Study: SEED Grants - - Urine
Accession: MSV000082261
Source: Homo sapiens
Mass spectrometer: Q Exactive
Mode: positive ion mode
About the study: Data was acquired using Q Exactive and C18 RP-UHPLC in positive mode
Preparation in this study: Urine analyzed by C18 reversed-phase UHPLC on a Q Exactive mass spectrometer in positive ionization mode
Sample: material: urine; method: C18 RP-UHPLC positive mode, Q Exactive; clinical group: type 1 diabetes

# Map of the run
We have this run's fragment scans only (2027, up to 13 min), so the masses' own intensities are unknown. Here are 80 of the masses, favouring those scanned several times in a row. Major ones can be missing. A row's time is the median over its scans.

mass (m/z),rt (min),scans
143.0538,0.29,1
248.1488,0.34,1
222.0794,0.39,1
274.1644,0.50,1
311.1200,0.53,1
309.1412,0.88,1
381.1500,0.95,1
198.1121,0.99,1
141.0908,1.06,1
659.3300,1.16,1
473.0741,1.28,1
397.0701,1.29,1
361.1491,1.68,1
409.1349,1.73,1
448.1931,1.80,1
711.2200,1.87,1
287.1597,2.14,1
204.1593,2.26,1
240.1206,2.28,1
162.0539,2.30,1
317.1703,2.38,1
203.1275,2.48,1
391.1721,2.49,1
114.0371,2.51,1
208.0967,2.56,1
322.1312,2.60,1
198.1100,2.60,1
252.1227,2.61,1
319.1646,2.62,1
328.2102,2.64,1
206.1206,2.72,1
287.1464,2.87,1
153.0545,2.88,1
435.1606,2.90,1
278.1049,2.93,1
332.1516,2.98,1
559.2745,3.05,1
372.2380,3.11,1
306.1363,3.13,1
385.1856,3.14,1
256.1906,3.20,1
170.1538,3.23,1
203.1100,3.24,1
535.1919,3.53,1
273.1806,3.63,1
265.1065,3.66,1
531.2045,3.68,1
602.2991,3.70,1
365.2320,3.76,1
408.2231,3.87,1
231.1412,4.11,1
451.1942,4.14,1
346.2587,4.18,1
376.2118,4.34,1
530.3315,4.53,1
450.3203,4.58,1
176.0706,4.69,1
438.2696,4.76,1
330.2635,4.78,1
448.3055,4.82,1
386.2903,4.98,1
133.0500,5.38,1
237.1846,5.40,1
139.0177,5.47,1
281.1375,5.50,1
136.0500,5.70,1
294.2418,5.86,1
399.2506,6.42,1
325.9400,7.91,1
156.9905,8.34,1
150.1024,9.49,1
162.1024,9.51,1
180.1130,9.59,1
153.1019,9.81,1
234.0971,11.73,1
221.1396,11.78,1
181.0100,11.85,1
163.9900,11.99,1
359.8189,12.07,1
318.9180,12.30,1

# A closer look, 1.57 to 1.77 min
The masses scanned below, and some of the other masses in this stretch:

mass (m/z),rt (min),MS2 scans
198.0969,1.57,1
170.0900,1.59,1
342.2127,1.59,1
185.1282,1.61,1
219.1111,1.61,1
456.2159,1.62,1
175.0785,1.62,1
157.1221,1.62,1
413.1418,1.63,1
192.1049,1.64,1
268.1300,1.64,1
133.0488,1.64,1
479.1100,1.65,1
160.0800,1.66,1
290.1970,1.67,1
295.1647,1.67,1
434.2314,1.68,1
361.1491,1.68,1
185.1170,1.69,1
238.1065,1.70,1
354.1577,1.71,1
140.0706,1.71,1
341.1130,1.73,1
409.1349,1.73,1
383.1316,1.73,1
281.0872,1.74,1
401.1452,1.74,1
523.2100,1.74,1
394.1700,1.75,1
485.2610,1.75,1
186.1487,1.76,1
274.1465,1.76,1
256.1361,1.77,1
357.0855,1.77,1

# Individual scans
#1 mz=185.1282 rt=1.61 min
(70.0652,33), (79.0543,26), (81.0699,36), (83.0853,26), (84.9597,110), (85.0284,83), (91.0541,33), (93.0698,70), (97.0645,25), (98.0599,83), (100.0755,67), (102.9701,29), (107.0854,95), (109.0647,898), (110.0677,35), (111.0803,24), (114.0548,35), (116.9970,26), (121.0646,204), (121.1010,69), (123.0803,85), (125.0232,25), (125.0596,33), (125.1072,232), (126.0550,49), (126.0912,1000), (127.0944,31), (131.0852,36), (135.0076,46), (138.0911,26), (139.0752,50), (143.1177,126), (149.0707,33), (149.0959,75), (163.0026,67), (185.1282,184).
Likely formula C9H16N2O2 ([M+H]+, ion C9H17N2O2+). (p = 0.77).
Annotated peaks: 185.1282 C9H17N2O2+ (precursor); 143.1177 C7H15N2O+; 139.0752 C8H11O2+; 126.0912 C7H12NO+; 126.0550 C6H8NO2+; 125.1072 C7H13N2+; 123.0803 C8H11O+; 121.0646 C8H9O+; 109.0647 C7H9O+; 107.0854 C8H11+; 100.0755 C5H10NO+; 98.0599 C5H8NO+; 93.0698 C7H9+; 85.0284 C4H5O2+
Candidates for C9H16N2O2 [M+H]+, with the chance of each: N-[3-(2-oxopyrrolidin-1-yl)propyl]acetamide, CC(=O)NCCCN1CCCC1=O (41%); something else (59%)

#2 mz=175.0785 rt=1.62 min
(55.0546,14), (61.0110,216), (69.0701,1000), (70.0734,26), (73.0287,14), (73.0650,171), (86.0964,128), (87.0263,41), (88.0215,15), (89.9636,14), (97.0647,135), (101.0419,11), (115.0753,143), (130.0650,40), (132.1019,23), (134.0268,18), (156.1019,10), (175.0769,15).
Fragments with one fitting formula: 115.0753 C6H11O2+, 97.0647 C6H9O+, 73.0650 C4H9O+, 69.0701 C5H9+.

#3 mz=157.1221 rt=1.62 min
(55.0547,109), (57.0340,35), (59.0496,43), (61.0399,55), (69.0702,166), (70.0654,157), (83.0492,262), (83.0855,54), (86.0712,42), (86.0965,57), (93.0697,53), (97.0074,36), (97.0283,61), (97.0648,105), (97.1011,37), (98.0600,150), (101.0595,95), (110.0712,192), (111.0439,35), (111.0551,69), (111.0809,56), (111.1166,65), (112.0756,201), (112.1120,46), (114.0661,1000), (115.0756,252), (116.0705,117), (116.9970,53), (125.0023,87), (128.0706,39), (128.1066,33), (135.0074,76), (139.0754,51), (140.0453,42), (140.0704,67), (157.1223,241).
Neutral losses: C3H6 to 115.0756. Fragments with one fitting formula: 115.0756 C6H11O2+, 114.0661 C4H8N3O+, 112.0756 C6H10NO+, 111.1166 C8H15+, 111.0809 C7H11O+, 101.0595 C5H9O2+, 98.0600 C5H8NO+, 97.0648 C6H9O+, 86.0965 C5H12N+, 83.0855 C6H11+, 83.0492 C5H7O+, 69.0702 C5H9+, 55.0547 C4H7+.

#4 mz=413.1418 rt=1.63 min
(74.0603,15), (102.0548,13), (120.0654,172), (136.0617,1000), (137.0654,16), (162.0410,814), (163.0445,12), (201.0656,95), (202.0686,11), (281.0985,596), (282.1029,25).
Level 2: N6-Threonylcarbamoyladenosine | C15H20N6O8 | [M+H]+ | CC(O)C(NC(=O)Nc1ncnc2c1ncn2C1OC(CO)C(O)C1O)C(=O)O A positional isomer or stereoisomer could give the same spectrum. Belongs to Nucleosides, nucleotides, and analogues / Purine nucleosides.
Annotated peaks: 281.0985 C10H13N6O4+; 162.0410 C6H4N5O+; 136.0617 C5H6N5+ protonated adenine; 120.0654 C4H10NO3+; 102.0548 C4H8NO2+; 74.0603 C3H8NO+

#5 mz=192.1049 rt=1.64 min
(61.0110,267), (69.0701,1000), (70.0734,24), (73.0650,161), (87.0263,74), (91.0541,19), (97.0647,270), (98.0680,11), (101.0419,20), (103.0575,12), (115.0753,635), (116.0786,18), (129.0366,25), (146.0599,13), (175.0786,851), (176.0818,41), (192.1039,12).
The ion is C8H18NO2S+. (p = 1.00).
Annotated peaks: 192.1039 C8H18NO2S+ (precursor); 175.0786 C8H15O2S+; 115.0753 C6H11O2+; 97.0647 C6H9O+; 87.0263 C4H7S+; 73.0650 C4H9O+; 69.0701 C5H9+; 61.0110 C2H5S+

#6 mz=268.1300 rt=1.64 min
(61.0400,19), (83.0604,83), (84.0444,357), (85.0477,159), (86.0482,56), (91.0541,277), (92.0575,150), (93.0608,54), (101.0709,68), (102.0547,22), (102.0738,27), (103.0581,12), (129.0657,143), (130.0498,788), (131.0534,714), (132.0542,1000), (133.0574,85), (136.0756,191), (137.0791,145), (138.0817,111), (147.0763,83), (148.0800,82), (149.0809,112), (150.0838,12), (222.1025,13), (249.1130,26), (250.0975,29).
Fragments with one fitting formula: 147.0763 C5H11N2O3+, 136.0756 C8H10NO+, 130.0498 C5H8NO3+, 129.0657 C5H9N2O2+, 101.0709 C4H9N2O+, 91.0541 C7H7+, 84.0444 C4H6NO+, 83.0604 C4H7N2+. Possible markers: 136.0756 (tyrosine immonium), 91.0541 (benzyl or tropylium), 84.0444 (glutamate or glutamine fragment).

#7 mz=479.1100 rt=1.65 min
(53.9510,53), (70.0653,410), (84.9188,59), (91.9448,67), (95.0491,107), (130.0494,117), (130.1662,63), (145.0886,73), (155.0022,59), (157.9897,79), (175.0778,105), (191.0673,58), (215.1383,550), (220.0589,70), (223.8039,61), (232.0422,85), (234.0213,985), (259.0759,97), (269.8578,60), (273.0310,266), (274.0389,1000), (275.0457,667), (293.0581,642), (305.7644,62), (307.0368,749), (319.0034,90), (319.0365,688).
Fragments with one fitting formula: 130.0494 C5H8NO3+, 95.0491 C6H7O+, 70.0653 C4H8N+. Possible markers: 70.0653 (proline immonium).

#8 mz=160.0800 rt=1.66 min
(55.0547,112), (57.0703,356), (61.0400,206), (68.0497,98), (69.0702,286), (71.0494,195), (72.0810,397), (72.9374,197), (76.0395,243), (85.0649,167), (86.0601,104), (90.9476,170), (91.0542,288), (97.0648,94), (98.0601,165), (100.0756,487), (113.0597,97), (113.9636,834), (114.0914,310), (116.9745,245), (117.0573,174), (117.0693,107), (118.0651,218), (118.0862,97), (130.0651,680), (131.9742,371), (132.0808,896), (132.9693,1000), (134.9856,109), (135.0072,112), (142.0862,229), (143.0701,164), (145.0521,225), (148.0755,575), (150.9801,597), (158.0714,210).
Fragments with one fitting formula: 114.0914 C6H12NO+, 100.0756 C5H10NO+, 98.0601 C5H8NO+, 97.0648 C6H9O+, 86.0601 C4H8NO+, 85.0649 C5H9O+, 72.0810 C4H10N+, 71.0494 C4H7O+, 69.0702 C5H9+, 68.0497 C4H6N+, 57.0703 C4H9+, 55.0547 C4H7+.

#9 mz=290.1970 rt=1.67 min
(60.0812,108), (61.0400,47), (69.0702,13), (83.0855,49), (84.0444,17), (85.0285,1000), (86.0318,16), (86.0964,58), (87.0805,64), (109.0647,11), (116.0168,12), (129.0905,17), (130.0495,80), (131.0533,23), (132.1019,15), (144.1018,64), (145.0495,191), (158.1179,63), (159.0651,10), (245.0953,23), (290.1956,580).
[M+H]+ of CAR 7:0;O, C14H27NO5 (rule-based lipid annotation). Only the carbons, unsaturation and extra oxygens of the chain are known.
Annotated peaks: 290.1956 C14H28NO5+ (precursor); 158.1179 C8H16NO2+; 145.0495 C6H9O4+; 144.1018 C7H14NO2+; 130.0495 C5H8NO3+; 87.0805 C5H11O+; 86.0964 C5H12N+; 85.0285 C4H5O2+; 83.0855 C6H11+; 60.0812 C3H10N+

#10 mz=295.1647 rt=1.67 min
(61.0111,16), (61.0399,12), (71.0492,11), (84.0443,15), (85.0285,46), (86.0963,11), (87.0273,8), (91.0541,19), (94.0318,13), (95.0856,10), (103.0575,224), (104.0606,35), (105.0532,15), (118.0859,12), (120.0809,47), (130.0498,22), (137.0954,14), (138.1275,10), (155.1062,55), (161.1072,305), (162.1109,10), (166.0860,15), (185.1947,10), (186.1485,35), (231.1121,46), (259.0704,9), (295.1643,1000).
The ion is C15H23N2O4+. A better scan would help confirm this. (p = 0.91).
Annotated peaks: 295.1643 C15H23N2O4+ (precursor); 231.1121 C13H15N2O2+; 186.1485 C10H20NO2+; 166.0860 C9H12NO2+; 161.1072 C10H13N2+; 155.1062 C9H15O2+; 137.0954 C9H13O+; 130.0498 C5H8NO3+; 120.0809 C8H10N+; 91.0541 C7H7+; 85.0285 C4H5O2+; 84.0443 C4H6NO+

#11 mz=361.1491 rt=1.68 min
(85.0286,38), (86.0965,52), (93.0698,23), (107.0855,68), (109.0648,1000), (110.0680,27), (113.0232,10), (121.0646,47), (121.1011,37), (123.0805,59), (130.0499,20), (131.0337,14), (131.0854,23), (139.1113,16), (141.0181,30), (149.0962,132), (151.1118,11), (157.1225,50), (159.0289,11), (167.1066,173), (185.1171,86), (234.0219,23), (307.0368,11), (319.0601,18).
Likely formula C16H24O9 ([M+H]+, ion C16H25O9+). (p = 0.95).
Annotated peaks: 185.1171 C10H17O3+; 167.1066 C10H15O2+; 157.1225 C9H17O2+; 149.0962 C10H13O+; 123.0805 C8H11O+; 121.0646 C8H9O+; 109.0648 C7H9O+; 107.0855 C8H11+

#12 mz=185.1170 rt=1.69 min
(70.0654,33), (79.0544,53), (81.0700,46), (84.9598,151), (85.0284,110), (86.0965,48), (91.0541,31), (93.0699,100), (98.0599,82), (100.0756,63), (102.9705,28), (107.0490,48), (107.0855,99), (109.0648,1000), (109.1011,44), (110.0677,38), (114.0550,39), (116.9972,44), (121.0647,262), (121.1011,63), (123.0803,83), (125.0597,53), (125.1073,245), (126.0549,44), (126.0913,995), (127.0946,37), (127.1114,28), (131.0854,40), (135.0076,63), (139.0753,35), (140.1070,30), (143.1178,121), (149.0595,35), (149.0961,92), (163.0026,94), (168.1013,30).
Likely formula C10H16O3 ([M+H]+, ion C10H17O3+).

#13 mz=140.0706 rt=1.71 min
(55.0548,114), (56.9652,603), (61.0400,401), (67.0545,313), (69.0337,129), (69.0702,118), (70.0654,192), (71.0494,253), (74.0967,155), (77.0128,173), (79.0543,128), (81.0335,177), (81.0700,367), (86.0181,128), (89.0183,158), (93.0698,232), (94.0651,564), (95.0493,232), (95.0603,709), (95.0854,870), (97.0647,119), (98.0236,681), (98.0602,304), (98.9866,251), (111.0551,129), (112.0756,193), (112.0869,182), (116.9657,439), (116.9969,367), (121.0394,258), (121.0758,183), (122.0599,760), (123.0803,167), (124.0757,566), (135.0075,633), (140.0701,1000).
The ion is C7H10NO2+.

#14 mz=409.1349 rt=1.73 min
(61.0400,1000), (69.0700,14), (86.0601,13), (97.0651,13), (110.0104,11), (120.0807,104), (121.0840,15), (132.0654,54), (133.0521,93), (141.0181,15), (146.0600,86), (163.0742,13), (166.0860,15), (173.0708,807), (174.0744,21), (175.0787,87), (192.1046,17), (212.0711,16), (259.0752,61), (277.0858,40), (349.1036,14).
Ranked ion formulas (unconfirmed): C17H21N4O8+ 0.57; C20H20F3N2O4+ 0.21. If right, neutral C17H20N4O8, [M+H]+. Assuming C17H21N4O8+: fragments: 173.0708 C10H9N2O+, 146.0600 C9H8NO+, 132.0654 C5H10NO3+, 120.0807 C8H10N+.

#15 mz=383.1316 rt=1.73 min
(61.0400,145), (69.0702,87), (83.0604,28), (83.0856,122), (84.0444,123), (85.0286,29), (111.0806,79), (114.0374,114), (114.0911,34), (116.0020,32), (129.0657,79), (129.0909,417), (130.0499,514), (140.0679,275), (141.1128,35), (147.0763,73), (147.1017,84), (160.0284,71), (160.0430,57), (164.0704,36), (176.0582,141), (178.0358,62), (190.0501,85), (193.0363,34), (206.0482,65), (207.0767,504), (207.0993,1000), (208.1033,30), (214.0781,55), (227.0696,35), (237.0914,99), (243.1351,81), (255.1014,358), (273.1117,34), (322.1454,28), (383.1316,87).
Comes out with scan 11, and the two masses fit one molecule, C16H24O9, as [M+H]+ there and [M+Na]+ here. The ion is then C16H24NaO9+.

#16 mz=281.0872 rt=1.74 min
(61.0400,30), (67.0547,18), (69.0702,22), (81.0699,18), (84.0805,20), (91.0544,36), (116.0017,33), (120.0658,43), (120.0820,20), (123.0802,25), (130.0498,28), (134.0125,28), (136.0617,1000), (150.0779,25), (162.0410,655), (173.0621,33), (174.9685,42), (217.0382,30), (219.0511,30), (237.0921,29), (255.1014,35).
Fragments with one fitting formula: 162.0410 C6H4N5O+, 136.0617 C5H6N5+. Possible markers: 136.0617 (protonated adenine).

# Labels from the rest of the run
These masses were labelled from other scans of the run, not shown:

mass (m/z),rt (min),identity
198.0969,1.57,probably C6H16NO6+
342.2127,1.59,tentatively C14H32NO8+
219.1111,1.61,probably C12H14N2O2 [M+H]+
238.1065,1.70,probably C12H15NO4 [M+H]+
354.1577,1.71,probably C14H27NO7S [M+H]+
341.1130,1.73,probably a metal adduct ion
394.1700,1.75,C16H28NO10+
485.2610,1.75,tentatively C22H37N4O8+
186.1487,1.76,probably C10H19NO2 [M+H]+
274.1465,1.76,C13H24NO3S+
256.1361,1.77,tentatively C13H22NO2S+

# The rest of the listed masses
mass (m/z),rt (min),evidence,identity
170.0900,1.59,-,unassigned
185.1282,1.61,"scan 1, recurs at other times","probably C9H16N2O2 [M+H]+ (perhaps background, or a peak's tail)"
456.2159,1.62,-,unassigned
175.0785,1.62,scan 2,unassigned
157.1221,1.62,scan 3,unassigned
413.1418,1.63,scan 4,"putatively N6-Threonylcarbamoyladenosine, C15H20N6O8 [M+H]+"
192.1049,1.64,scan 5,C8H18NO2S+
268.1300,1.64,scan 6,unassigned
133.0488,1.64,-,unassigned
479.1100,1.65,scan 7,unassigned
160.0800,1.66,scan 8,unassigned
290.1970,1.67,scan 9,"CAR 7:0;O, C14H27NO5 [M+H]+"
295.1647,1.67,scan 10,probably C15H23N2O4+
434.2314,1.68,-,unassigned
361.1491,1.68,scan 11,probably C16H24O9 [M+H]+
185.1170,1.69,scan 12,probably C10H16O3 [M+H]+
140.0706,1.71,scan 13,probably C7H10NO2+
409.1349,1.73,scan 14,unassigned
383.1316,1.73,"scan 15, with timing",probably [M+Na]+ of the molecule that gives 361.1491 (C16H24O9)
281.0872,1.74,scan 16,unassigned
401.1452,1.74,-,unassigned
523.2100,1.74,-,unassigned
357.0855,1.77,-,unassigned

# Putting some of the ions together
- At 1.68 min, 2 masses probably come from one molecule, C16H24O9: 361.1491 [M+H]+ and 383.1316 [M+Na]+.